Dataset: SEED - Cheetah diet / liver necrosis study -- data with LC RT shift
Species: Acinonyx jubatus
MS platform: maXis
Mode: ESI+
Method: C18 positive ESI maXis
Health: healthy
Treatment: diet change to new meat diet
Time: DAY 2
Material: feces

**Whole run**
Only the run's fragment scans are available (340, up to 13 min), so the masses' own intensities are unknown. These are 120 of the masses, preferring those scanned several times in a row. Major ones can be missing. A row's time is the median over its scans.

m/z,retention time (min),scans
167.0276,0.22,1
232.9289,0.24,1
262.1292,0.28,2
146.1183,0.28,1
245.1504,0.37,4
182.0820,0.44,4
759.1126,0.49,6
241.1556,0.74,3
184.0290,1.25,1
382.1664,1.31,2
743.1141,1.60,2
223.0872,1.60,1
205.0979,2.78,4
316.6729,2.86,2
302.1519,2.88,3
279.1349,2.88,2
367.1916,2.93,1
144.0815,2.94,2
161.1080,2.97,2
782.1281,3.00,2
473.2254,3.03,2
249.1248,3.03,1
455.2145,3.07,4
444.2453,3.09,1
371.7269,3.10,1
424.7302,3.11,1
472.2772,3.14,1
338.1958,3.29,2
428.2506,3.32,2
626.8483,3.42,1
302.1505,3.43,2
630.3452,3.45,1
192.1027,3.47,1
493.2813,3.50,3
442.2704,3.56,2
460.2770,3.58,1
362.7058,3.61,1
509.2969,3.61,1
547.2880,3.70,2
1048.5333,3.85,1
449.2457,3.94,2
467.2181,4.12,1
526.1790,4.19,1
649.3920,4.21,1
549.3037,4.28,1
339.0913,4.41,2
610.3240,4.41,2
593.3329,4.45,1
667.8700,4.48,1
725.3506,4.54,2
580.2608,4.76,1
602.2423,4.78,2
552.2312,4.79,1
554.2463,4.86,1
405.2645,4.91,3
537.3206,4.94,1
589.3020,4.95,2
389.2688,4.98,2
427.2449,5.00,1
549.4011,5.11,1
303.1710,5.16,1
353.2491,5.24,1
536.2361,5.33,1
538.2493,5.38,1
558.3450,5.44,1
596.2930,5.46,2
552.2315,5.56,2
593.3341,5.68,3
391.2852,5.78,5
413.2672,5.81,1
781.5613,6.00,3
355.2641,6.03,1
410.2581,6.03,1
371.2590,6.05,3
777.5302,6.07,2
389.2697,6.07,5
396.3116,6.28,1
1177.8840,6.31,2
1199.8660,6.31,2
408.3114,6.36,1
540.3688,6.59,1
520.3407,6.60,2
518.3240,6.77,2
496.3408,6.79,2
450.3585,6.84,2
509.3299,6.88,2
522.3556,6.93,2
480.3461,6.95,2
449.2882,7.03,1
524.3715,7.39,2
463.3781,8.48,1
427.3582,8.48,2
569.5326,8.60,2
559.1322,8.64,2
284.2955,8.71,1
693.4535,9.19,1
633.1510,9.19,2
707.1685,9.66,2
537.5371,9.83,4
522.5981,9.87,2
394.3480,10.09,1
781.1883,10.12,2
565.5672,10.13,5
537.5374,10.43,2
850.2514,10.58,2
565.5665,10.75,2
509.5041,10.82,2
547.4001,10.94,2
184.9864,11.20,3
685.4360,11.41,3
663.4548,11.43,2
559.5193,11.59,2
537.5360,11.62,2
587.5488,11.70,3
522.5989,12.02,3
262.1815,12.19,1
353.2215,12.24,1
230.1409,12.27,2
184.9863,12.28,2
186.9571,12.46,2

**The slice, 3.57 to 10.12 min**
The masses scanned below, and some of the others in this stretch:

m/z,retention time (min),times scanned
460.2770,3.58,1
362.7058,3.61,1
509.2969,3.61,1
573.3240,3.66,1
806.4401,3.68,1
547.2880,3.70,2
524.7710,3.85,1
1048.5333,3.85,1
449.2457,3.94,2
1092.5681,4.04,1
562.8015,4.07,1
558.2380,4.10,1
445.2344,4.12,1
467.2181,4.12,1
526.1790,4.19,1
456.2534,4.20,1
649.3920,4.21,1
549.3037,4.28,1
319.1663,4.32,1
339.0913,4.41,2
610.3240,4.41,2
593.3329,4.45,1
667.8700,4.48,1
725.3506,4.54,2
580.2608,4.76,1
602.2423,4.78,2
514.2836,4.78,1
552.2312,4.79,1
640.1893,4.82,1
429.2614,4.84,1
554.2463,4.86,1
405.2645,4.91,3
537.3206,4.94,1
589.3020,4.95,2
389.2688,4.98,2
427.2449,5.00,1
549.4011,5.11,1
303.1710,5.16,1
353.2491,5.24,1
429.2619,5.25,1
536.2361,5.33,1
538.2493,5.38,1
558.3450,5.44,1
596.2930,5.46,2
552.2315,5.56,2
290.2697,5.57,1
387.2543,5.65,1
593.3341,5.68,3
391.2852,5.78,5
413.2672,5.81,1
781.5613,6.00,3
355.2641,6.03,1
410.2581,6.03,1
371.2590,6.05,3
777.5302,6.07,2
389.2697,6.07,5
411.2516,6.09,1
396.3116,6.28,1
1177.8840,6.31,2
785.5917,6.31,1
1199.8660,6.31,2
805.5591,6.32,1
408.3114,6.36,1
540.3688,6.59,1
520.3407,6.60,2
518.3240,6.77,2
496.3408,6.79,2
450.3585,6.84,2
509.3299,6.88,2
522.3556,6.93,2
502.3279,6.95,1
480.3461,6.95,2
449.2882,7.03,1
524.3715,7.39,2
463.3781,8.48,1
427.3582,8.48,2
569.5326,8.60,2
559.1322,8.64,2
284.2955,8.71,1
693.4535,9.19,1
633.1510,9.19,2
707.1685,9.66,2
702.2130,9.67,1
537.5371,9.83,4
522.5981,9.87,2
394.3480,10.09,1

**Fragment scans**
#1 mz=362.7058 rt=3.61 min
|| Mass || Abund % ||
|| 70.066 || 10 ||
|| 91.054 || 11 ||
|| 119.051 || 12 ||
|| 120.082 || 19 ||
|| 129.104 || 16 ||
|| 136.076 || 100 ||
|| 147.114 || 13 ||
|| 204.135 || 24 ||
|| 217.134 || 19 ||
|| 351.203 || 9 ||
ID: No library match. No formula scored well. By mass alone: 129.104 C6H13N2O+, 120.082 C8H10N+, 70.066 C4H8N+. Commonly read as 120.082 (phenylalanine immonium), though other structures fit.

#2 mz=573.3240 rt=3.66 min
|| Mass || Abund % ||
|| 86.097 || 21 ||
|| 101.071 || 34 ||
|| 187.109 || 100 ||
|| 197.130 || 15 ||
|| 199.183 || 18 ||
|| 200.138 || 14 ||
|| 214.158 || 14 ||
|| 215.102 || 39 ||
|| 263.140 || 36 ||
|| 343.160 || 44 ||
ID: Ion C25H45N6O9+, likely [M+H]+ of C25H44N6O9; structure open. Confidence 0.89. Likely class: Carboxylic acids and derivatives.
Chance of each structure for C25H44N6O9 [M+H]+: CC(C)CC(NC(=O)C(CCC(N)=O)NC(=O)C(NC(=O)C(N)CC(=O)O)C(C)C)C(=O)NC(C(=O)O)C(C)C (in silico): 7%; CCC(C)C(NC(=O)C(CCC(N)=O)NC(=O)C(NC(=O)C(N)CC(=O)O)C(C)C)C(=O)NC(C(=O)O)C(C)C (in silico): 4%; something else: 89%
Annotated peaks: 86.097 C5H12N+; 101.071 C4H9N2O+; 187.109 C8H15N2O3+; 197.130 C10H17N2O2+; 199.183 C11H23N2O+; 263.140 C14H19N2O3+

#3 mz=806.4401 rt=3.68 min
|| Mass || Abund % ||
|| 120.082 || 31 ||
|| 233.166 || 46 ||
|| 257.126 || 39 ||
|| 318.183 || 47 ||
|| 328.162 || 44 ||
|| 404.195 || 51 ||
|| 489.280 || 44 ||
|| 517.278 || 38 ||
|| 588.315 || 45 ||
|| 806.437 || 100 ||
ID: Ion C37H60N9O11+, likely [M+H]+ of C37H59N9O11; structure open. Confidence 0.70.
Annotated peaks: 120.082 C8H10N+; 233.166 C14H21N2O+; 806.437 C37H60N9O11+ (precursor)

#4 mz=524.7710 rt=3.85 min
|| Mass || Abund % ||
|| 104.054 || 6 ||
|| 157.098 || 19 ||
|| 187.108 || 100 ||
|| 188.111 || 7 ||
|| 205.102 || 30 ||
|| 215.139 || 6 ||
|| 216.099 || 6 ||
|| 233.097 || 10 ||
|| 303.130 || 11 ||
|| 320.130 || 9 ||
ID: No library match. No formula scored well.

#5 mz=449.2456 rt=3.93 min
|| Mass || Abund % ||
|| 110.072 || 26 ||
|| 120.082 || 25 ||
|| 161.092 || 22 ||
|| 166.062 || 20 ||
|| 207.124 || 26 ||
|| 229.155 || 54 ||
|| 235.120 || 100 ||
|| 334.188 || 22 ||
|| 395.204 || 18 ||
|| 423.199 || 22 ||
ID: Likely magnesium adduct ion: MgC17H37N4O8+. Confidence 0.81.

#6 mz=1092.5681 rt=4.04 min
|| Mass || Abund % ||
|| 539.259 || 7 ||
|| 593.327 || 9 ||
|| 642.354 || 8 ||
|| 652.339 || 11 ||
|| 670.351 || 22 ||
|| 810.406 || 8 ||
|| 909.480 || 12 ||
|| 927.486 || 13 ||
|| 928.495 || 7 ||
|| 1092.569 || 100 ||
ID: Tentative composition C53H87O23+. The selected precursor is its M+1 isotope peak.

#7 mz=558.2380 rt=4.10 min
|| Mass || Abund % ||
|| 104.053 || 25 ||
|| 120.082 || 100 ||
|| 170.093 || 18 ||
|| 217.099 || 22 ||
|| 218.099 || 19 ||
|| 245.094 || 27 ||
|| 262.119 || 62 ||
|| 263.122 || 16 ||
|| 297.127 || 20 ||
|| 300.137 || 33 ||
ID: Likely CSCCC(NC(=O)C(CC(N)=O)NC(=O)C(N)Cc1ccccc1)C(=O)NC(Cc1ccccc1)C(=O)O or a close isomer (C27H35N5O6S, [M+H]+). Confidence 0.73. Likely class: Polypeptides.
Annotated peaks: 104.053 C4H10NS+; 120.082 C8H10N+; 170.093 C7H12N3O2+; 217.099 C12H13N2O2+; 218.099 C13H16NS+; 262.119 C13H16N3O3+

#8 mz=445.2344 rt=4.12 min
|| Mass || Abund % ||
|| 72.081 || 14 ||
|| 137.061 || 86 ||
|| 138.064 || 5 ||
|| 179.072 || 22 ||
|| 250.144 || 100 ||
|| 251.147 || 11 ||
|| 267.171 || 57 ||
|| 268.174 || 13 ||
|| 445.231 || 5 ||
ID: Tentatively JBIR-94, COc1cc(CCC(=O)NCCCCNC(=O)CCc2ccc(O)c(OC)c2)ccc1O (C24H32N2O6, [M+H]+). Confidence 0.66. Likely class: Phenols.
Chance of each structure for C24H32N2O6 [M+H]+: JBIR-94, COc1cc(CCC(=O)NCCCCNC(=O)CCc2ccc(O)c(OC)c2)ccc1O: 66%; something else: 34%
Annotated peaks: 72.081 C4H10N+; 137.061 C8H9O2+; 179.072 C10H11O3+; 250.144 C14H20NO3+; 267.171 C14H23N2O3+; 445.231 C24H33N2O6+ (precursor)

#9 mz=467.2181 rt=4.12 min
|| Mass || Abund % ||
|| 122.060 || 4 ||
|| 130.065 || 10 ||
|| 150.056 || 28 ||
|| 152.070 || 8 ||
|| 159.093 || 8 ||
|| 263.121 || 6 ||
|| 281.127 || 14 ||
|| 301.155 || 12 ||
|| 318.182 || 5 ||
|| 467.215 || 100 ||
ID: Appears at about the same time as scan 8, and the two masses fit one molecule, C24H32N2O6, as [M+H]+ there and [M+Na]+ here. Going by this scan only: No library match. No formula scored well.

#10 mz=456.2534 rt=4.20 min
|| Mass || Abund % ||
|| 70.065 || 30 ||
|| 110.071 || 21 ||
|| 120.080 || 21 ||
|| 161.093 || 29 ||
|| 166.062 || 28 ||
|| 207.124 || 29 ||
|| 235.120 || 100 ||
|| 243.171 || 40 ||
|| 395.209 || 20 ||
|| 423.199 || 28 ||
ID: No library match. No formula scored well. By mass alone: 70.065 C4H8N+. Commonly read as 70.065 (proline immonium), though other structures fit.

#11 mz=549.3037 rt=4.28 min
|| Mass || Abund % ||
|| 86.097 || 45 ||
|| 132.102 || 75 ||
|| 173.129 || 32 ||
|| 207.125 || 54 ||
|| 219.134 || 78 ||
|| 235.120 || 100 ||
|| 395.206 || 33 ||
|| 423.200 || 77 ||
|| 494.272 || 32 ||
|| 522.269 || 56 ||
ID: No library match. No formula scored well. By mass alone: 86.097 C5H12N+. Commonly read as 86.097 (leucine or isoleucine immonium), though other structures fit.

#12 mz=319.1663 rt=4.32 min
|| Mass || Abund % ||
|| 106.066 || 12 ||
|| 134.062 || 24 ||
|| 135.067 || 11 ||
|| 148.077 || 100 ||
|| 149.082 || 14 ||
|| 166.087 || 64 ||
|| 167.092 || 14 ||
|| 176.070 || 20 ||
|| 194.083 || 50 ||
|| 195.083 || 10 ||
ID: Ion C17H23N2O4+, likely [M+H]+ of C17H22N2O4; structure open. Confidence 0.87.
Annotated peaks: 106.066 C7H8N+; 134.062 C8H8NO+; 148.077 C9H10NO+; 166.087 C9H12NO2+; 194.083 C10H12NO3+; 195.083 C14H11O+

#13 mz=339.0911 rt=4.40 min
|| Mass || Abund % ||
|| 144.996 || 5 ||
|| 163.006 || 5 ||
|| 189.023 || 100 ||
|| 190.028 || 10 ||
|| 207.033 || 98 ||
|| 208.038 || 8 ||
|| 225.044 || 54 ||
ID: Likely siloxane background ion. Confidence 0.95.

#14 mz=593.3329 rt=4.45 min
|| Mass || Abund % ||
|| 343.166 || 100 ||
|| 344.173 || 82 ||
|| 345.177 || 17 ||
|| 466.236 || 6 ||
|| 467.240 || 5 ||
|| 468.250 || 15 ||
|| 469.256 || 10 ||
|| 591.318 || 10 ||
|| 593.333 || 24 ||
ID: Ion C33H45N4O6+, likely [M+H]+ of C33H44N4O6; structure open. Confidence 0.88. Likely class: Tetrapyrroles and derivatives.
Chance of each structure for C33H44N4O6 [M+H]+: CCC1=C(C)C(=O)NC1CC1=NC(=Cc2[nH]c(CC3NC(=O)C(CC)C3C)c(C)c2CCC(=O)O)C(CCC(=O)O)=C1C (in silico): 12%; CCC=C(C)C(Cc1[nH]c(C=C2N=C(CC3NC(=O)C(C)=C3CC)C(C)=C2CCC(=O)O)c(CCC(=O)O)c1C)NC=O: 4%; something else: 84%
Annotated peaks: 343.166 C19H23N2O4+; 466.236 C26H32N3O5+; 468.250 C26H34N3O5+; 593.333 C33H45N4O6+ (precursor)

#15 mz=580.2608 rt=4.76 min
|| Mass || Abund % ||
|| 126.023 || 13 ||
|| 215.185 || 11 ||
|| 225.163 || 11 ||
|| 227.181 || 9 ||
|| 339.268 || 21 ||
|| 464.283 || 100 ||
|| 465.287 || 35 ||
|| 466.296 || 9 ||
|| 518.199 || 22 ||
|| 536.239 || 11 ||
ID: Likely taurodeoxycholic acid 3-sulfate, CC(CCC(=O)NCCS(=O)(=O)O)C1CCC2C3CCC4CC(OS(=O)(=O)O)CCC4(C)C3CC(O)C12C or a close isomer (C26H45NO9S2, [M+H]+). Confidence 0.88.
Chance of each structure for C26H45NO9S2 [M+H]+: taurodeoxycholic acid 3-sulfate, CC(CCC(=O)NCCS(=O)(=O)O)C1CCC2C3CCC4CC(OS(=O)(=O)O)CCC4(C)C3CC(O)C12C: 34%; Taurochenodeoxycholic acid 3-sulfate, CC(CCC(=O)NCCS(=O)(=O)O)C1CCC2C3C(O)CC4CC(OS(=O)(=O)O)CCC4(C)C3CCC12C: 3%; something else: 63%
Annotated peaks: 126.023 C2H8NO3S+; 215.185 C13H27S+; 225.163 C17H21+; 227.181 C17H23+; 339.268 C24H35O+; 536.239 C24H42NO8S2+ (C2H4O lost)

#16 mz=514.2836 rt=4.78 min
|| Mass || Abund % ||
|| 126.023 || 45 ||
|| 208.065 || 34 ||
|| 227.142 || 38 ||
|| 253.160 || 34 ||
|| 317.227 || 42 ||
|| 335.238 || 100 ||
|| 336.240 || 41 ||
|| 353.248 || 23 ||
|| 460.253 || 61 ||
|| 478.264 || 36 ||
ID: Tentatively 7-oxo-taurodeoxycholate, CC(CCC(=O)NCCS(=O)(=O)O)C1CCC2C3C(=O)CC4CC(O)CCC4(C)C3CC(O)C12C (C26H43NO7S, [M+H]+). Confidence 0.51.
Chance of each structure for C26H43NO7S [M+H]+: 7-oxo-taurodeoxycholate, CC(CCC(=O)NCCS(=O)(=O)O)C1CCC2C3C(=O)CC4CC(O)CCC4(C)C3CC(O)C12C: 51%; something else: 49%
Annotated peaks: 126.023 C2H8NO3S+; 208.065 C7H14NO4S+; 253.160 C18H21O+; 317.227 C24H29+; 335.238 C24H31O+; 353.248 C24H33O2+; 460.253 C26H38NO4S+ (3 H2O lost); 478.264 C26H40NO5S+ (2 H2O lost)

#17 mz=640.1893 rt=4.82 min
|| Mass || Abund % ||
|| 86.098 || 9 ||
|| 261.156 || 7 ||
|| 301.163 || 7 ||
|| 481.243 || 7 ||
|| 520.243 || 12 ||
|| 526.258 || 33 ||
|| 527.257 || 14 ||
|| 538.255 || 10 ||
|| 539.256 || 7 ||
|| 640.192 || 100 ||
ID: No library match. No formula scored well. By mass alone: 86.098 C5H12N+. Commonly read as 86.098 (leucine or isoleucine immonium), though other structures fit.

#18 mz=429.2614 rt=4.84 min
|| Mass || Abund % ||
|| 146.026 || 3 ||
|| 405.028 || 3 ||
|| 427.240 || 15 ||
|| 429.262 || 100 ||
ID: The ion is C24H38NaO5+. This scan alone may not settle the call.

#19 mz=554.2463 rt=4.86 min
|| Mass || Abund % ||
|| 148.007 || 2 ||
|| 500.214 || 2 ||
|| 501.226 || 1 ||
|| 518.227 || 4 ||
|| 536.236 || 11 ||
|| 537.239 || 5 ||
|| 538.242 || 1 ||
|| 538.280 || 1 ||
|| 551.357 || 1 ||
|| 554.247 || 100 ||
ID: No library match. No formula scored well. Neutral losses: H2O to 536.236, 2 H2O to 518.227, 3 H2O to 500.214.

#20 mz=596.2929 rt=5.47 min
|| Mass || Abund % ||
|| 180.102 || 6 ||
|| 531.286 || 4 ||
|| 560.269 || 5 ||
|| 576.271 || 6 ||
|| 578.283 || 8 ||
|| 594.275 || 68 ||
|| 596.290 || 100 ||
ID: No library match. Formula candidates: C26H46NO14+ 0.88. The first would be C26H45NO14 as [M+H]+. Assuming C26H46NO14+: peaks explained: 578.283 C26H44NO13+, 560.269 C26H42NO12+, 180.102 C10H14NO2+. Neutral losses: H2O to 578.283.

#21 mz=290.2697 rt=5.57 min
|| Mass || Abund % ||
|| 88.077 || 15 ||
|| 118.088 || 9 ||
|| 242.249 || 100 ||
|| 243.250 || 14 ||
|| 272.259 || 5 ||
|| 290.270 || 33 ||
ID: Ion C16H36NO3+, likely [M+H]+ of C16H35NO3; structure open. Confidence 0.81. Likely class: Organonitrogen compounds.
Chance of each structure for C16H35NO3 [M+H]+: N,N-bis(2-hydroxyethyl)dodecan-1-amine oxide, CCCCCCCCCCCC[N+]([O-])(CCO)CCO: 46%; something else: 54%
Annotated peaks: 88.077 C4H10NO+; 118.088 C5H12NO2+; 242.249 C15H32NO+ (CH4O2 lost); 272.259 C16H34NO2+ (H2O lost); 290.270 C16H36NO3+ (precursor)

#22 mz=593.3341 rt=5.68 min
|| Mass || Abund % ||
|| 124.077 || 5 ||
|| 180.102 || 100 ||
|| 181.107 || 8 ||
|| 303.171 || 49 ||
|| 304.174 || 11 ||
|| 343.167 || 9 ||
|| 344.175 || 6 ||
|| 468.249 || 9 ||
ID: Tentatively Urobilinogen, CCC1=C(C)C(Cc2[nH]c(Cc3[nH]c(CC4NC(=O)C(C)=C4CC)c(C)c3CCC(=O)O)c(CCC(=O)O)c2C)NC1=O (C33H44N4O6, [M+H]+). Confidence 0.65.
Chance of each structure for C33H44N4O6 [M+H]+: Urobilinogen, CCC1=C(C)C(Cc2[nH]c(Cc3[nH]c(CC4NC(=O)C(C)=C4CC)c(C)c3CCC(=O)O)c(CCC(=O)O)c2C)NC1=O: 65%; CCC1=C(C)C(Cc2[nH]c(Cc3[nH]c(CC4NC(=O)C(CC)=C4C)c(C)c3CCC(=O)O)c(CCC(=O)O)c2C)NC1=O: 6%; something else: 29%
Annotated peaks: 124.077 C7H10NO+; 180.102 C10H14NO2+; 303.171 C17H23N2O3+; 343.167 C19H23N2O4+; 468.249 C26H34N3O5+

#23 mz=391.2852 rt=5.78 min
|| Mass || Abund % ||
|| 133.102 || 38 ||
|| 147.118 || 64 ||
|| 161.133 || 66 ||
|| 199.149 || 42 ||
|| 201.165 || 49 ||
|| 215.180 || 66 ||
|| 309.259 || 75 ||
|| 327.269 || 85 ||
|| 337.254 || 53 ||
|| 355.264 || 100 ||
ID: Putatively 12-Ketolithocholic acid (C24H38O4, [M+H]+): CC(CCC(=O)O)C1CCC2C3CCC4CC(O)CCC4(C)C3CC(=O)C12C.
Annotated peaks: 133.102 C10H13+; 147.118 C11H15+; 161.133 C12H17+; 199.149 C15H19+; 201.165 C15H21+; 215.180 C16H23+; 309.259 C23H33+; 327.269 C23H35O+ (CH2O2 + H2O lost); 337.254 C24H33O+ (3 H2O lost); 355.264 C24H35O2+ (2 H2O lost)

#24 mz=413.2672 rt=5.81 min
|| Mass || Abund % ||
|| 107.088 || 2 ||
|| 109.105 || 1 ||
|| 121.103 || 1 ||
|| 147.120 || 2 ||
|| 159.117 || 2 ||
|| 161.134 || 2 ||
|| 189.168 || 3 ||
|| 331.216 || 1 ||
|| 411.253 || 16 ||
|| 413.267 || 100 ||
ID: Comes out with scan 23, and together they fit one molecule, C24H38O4, as [M+H]+ there and [M+Na]+ here. The ion is then C24H38NaO4+.

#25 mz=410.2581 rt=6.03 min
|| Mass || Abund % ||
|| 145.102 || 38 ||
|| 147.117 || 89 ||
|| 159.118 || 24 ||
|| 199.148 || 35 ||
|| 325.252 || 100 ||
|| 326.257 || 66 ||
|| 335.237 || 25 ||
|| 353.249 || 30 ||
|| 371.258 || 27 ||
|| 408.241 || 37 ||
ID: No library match. No formula scored well. By mass alone: 159.118 C12H15+, 147.117 C11H15+, 145.102 C11H13+.

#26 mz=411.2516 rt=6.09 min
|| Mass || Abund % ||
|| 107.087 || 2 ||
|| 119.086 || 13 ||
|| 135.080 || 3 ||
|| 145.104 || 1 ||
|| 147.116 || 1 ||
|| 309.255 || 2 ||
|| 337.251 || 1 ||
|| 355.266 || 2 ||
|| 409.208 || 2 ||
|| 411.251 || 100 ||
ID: Tentatively 3,12-Diketocholanic acid, CC(CCC(=O)O)C1CCC2C3CCC4CC(=O)CCC4(C)C3CC(=O)C12C (C24H36O4, [M+Na]+). Confidence 0.53.
Chance of each structure for C24H36O4 [M+Na]+: 3,12-Diketocholanic acid, CC(CCC(=O)O)C1CCC2C3CCC4CC(=O)CCC4(C)C3CC(=O)C12C: 53%; 3,7-Diketocholanic acid, CC(CCC(=O)O)C1CCC2C3C(=O)CC4CC(=O)CCC4(C)C3CCC12C: 11%; 3,6-Diketocholanic acid, CC(CCC(=O)O)C1CCC2C3CC(=O)C4CC(=O)CCC4(C)C3CCC12C: 9%; something else: 27%
Annotated peaks: 107.087 C8H11+; 119.086 C9H11+; 337.251 C22H34NaO+ (C2H2O3 lost); 411.251 C24H36NaO4+ (precursor)

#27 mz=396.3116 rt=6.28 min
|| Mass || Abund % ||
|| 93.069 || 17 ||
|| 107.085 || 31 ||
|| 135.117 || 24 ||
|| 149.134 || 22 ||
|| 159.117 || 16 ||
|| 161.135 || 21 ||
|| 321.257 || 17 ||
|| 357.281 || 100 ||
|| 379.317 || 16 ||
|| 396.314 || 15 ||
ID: The ion is C23H42NO4+. This scan alone may not settle the call.

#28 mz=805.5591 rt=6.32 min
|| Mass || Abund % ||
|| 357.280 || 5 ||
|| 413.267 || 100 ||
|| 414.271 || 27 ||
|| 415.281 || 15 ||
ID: Tentatively CC(CCC(=O)O)C1CCC2C3C(O)CC4CC(OC(=O)CCC(C)C5CCC6C7C(O)CC8CC(O)CCC8(C)C7CC(O)C56C)CCC4(C)C3CCC12C or a related isomer (C48H78O8, [M+Na]+). Another ion of the same compound would help confirm this. Confidence 0.50.
Annotated peaks: 413.267 C24H38NaO4+; 415.281 C24H40NaO4+

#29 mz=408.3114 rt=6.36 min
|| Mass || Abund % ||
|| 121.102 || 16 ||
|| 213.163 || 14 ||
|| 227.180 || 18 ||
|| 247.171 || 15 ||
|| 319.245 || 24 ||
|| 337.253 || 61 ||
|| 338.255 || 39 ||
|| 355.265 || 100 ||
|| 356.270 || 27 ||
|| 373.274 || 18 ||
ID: Tentatively 7alpha-hydroxy-3-oxo-5beta-cholan-24-oate, CC(CCC(=O)O)C1CCC2C3C(O)CC4CC(=O)CCC4(C)C3CCC12C or a related isomer (C24H38O4, [M+NH4]+). Confidence 0.66.
Chance of each structure for C24H38O4 [M+NH4]+: 7alpha-hydroxy-3-oxo-5beta-cholan-24-oate, CC(CCC(=O)O)C1CCC2C3C(O)CC4CC(=O)CCC4(C)C3CCC12C: 40%; 12alpha-hydroxy-3-oxo-5beta-cholan-24-oate, CC(CCC(=O)O)C1CCC2C3CCC4CC(=O)CCC4(C)C3CC(O)C12C: 24%; 3beta-Hydroxy-11-oxo-5beta-cholan-24-oic Acid, CC(CCC(=O)O)C1CCC2C3CCC4CC(O)CCC4(C)C3C(=O)CC12C: 6%; CC(CCC(=O)O)C1CCC2C3CC(=O)C4CC(O)CCC4(C)C3CCC12C: 5%; something else: 25%
Annotated peaks: 121.102 C9H13+; 247.171 C16H23O2+; 319.245 C24H31+; 337.253 C24H33O+; 355.265 C24H35O2+ (2 H2O + NH3 lost); 373.274 C24H37O3+ (H2O + NH3 lost)

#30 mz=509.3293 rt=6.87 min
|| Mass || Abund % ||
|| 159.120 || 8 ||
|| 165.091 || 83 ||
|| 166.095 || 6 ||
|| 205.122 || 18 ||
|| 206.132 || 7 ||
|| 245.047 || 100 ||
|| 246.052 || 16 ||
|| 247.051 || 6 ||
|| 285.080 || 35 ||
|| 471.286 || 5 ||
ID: Ion C29H49O5S+, likely [M+H]+ of C29H48O5S; structure open. Confidence 0.88.
Chance of each structure for C29H48O5S [M+H]+: Cc1c(C)c2c(c(C)c1OS(=O)(=O)O)CCC(C)(C=CCC(C)CCCC(C)CCCC(C)C)O2 (in silico): 10%; something else: 90%
Annotated peaks: 159.120 C9H19S+; 165.091 C10H13O2+; 205.122 C13H17O2+; 285.080 C13H17O5S+

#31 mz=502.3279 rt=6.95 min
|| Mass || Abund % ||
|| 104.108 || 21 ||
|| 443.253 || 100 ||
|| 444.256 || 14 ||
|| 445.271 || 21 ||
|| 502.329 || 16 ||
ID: Ion C24H50NNaO6P+, likely [M+Na]+ of C24H50NO6P; structure open. Confidence 0.99.
Annotated peaks: 104.108 C5H14NO+; 443.253 C21H41NaO6P+ (C3H9N lost); 445.271 C21H43NaO6P+ (C3H7N lost); 502.329 C24H50NNaO6P+ (precursor)

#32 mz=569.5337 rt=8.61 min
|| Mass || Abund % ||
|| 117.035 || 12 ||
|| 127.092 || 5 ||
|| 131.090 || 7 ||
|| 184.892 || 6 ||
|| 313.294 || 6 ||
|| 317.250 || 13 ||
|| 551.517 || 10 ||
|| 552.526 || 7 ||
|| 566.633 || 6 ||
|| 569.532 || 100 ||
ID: Tentative composition C39H69O2+. This scan alone may not settle the call.

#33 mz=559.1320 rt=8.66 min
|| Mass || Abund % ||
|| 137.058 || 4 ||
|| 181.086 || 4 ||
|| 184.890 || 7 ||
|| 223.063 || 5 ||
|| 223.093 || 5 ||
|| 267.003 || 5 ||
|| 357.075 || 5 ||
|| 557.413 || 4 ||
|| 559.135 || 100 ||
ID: Likely siloxane background ion. This scan alone may not settle the call. Confidence 0.93.

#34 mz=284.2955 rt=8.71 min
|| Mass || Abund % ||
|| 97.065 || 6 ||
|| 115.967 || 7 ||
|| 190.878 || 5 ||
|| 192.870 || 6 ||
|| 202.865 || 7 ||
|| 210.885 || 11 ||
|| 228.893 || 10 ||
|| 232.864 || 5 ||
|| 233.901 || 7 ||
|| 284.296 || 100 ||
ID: Likely inorganic or metal-containing ion. Confidence 0.80.

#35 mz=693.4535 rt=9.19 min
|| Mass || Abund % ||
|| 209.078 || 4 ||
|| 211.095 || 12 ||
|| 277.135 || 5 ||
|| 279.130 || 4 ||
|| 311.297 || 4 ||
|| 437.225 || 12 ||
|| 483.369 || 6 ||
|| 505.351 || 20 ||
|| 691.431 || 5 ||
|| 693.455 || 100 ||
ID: Tentative composition C37H66NaO10+.
Annotated peaks: 211.095 C9H16NaO4+; 311.297 C20H39O2+; 505.351 C28H50NaO6+; 693.455 C37H66NaO10+ (precursor)

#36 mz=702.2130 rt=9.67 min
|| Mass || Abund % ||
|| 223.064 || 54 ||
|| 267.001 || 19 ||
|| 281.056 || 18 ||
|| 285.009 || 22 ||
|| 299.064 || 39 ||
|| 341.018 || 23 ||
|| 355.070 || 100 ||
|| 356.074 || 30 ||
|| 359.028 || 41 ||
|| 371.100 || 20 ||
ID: Likely siloxane background ion. Confidence 0.95.

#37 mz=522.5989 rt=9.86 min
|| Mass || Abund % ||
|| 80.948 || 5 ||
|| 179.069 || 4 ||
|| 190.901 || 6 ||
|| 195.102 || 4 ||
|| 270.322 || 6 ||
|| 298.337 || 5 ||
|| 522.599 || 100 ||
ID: Tentative composition C36H76N+.

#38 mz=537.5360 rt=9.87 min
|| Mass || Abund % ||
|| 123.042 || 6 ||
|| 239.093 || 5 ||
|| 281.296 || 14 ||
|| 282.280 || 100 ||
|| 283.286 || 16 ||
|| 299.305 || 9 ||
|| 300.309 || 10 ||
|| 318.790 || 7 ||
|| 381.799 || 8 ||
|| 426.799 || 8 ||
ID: Tentatively N-[2-(hexadecanoylamino)ethyl]hexadecanamide, CCCCCCCCCCCCCCCC(=O)NCCNC(=O)CCCCCCCCCCCCCCC or a related isomer (C34H68N2O2, [M+H]+). Confidence 0.59. Likely class: Fatty Acyls. This scan alone may not settle the call.
Annotated peaks: 281.296 C18H37N2+; 282.280 C18H36NO+

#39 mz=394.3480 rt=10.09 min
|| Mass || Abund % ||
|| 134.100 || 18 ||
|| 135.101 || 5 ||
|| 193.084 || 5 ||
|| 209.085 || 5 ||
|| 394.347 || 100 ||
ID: Tentative composition C28H44N+.

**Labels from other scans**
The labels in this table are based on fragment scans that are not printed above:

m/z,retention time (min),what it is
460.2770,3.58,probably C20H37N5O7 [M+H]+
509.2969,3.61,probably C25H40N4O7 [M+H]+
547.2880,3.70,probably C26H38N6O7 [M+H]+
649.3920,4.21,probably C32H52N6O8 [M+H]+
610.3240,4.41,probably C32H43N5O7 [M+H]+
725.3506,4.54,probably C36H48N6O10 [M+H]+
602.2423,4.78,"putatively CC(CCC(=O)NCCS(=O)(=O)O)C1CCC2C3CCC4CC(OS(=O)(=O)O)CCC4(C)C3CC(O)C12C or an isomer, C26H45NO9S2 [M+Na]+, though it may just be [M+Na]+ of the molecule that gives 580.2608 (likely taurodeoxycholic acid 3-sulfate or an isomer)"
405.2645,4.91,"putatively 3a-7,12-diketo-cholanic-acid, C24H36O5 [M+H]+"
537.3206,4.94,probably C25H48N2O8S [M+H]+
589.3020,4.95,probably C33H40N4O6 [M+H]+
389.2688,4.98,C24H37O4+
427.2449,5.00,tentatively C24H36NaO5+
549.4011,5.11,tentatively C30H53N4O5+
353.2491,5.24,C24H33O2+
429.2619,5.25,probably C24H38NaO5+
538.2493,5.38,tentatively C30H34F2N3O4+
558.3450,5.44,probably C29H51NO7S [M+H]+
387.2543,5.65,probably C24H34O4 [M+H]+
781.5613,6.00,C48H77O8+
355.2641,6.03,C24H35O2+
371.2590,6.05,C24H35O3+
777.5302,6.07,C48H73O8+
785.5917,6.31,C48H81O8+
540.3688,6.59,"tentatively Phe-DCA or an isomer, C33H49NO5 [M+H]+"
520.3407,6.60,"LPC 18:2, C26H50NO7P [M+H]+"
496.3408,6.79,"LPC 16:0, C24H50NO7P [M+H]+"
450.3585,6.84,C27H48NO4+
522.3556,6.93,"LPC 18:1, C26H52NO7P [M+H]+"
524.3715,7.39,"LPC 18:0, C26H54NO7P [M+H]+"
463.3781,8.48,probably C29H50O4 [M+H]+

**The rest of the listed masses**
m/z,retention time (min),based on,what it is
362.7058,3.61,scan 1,unknown
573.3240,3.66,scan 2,probably C25H44N6O9 [M+H]+
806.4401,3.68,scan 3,probably C37H59N9O11 [M+H]+
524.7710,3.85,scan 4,unknown
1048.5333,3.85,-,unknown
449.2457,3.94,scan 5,probably a magnesium adduct ion
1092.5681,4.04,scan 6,perhaps an isotope peak of C53H87O23+
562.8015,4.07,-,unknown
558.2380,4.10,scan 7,"likely CSCCC(NC(=O)C(CC(N)=O)NC(=O)C(N)Cc1ccccc1)C(=O)NC(Cc1ccccc1)C(=O)O or an isomer, C27H35N5O6S [M+H]+"
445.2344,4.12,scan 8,"tentatively JBIR-94, C24H32N2O6 [M+H]+"
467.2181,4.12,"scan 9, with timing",probably [M+Na]+ of the molecule that gives 445.2344 (tentatively JBIR-94)
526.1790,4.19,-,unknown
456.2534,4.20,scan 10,unknown
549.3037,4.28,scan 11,unknown
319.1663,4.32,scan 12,probably C17H22N2O4 [M+H]+
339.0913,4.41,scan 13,probably a siloxane background ion
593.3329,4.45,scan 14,probably C33H44N4O6 [M+H]+
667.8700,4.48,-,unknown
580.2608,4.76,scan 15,"likely taurodeoxycholic acid 3-sulfate or an isomer, C26H45NO9S2 [M+H]+"
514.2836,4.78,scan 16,"tentatively 7-oxo-taurodeoxycholate, C26H43NO7S [M+H]+"
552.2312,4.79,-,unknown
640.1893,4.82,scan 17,unknown
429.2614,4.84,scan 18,probably C24H38NaO5+
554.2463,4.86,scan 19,unknown
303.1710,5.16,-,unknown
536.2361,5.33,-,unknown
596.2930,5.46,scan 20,unknown
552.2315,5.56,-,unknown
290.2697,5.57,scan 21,probably C16H35NO3 [M+H]+
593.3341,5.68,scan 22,"tentatively Urobilinogen, C33H44N4O6 [M+H]+"
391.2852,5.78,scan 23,"putatively 12-Ketolithocholic acid, C24H38O4 [M+H]+"
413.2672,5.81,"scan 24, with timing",probably [M+Na]+ of the molecule that gives 391.2852 (putatively 12-Ketolithocholic acid)
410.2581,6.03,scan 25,unknown
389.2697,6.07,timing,"probably [M+H]+ of the molecule that gives 411.2516 (tentatively 3,12-Diketocholanic acid)"
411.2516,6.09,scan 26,"tentatively 3,12-Diketocholanic acid, C24H36O4 [M+Na]+"
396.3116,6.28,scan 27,probably C23H42NO4+
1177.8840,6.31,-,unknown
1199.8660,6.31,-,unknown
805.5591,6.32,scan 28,"tentatively CC(CCC(=O)O)C1CCC2C3C(O)CC4CC(OC(=O)CCC(C)C5CCC6C7C(O)CC8CC(O)CCC8(C)C7CC(O)C56C)CCC4(C)C3CCC12C or an isomer, C48H78O8 [M+Na]+"
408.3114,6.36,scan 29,"tentatively 7alpha-hydroxy-3-oxo-5beta-cholan-24-oate or an isomer, C24H38O4 [M+NH4]+"
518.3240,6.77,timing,probably [M+Na]+ of the molecule that gives 496.3408 (LPC 16:0)
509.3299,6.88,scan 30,probably C29H48O5S [M+H]+
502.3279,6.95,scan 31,probably C24H50NO6P [M+Na]+
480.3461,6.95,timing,probably [M+H]+ of the molecule that gives 502.3279 (C24H50NO6P)
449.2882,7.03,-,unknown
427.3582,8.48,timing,probably [M+H-2H2O]+ of the molecule that gives 463.3781 (C29H50O4)
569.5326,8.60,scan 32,tentatively C39H69O2+
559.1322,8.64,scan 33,probably a siloxane background ion
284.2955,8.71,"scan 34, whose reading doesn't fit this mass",unknown
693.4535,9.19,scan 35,tentatively C37H66NaO10+
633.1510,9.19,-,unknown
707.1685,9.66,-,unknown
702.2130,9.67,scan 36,probably a siloxane background ion
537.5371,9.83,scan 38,"tentatively N-[2-(hexadecanoylamino)ethyl]hexadecanamide or an isomer, C34H68N2O2 [M+H]+, usually a lab contaminant"
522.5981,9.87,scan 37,tentatively C36H76N+
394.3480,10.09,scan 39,tentatively C28H44N+

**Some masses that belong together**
- At 4.12 min, 2 masses probably come from one molecule, tentatively JBIR-94 (C24H32N2O6): 445.2344 [M+H]+ and 467.2181 [M+Na]+.
- At 5.78 min, 2 masses probably come from one molecule, putatively 12-Ketolithocholic acid (C24H38O4): 391.2852 [M+H]+ and 413.2672 [M+Na]+.
- At 6.09 min, 2 masses probably come from one molecule, tentatively 3,12-Diketocholanic acid (C24H36O4): 411.2516 [M+Na]+ and 389.2697 [M+H]+.
- At 6.79 min, 2 masses probably come from one molecule, LPC 16:0 (C24H50NO7P): 496.3408 [M+H]+ and 518.3240 [M+Na]+.
- At 6.95 min, 2 masses probably come from one molecule, C24H50NO6P: 502.3279 [M+Na]+ and 480.3461 [M+H]+.
- At 8.48 min, 2 masses probably come from one molecule, C29H50O4: 463.3781 [M+H]+ and 427.3582 [M+H-2H2O]+.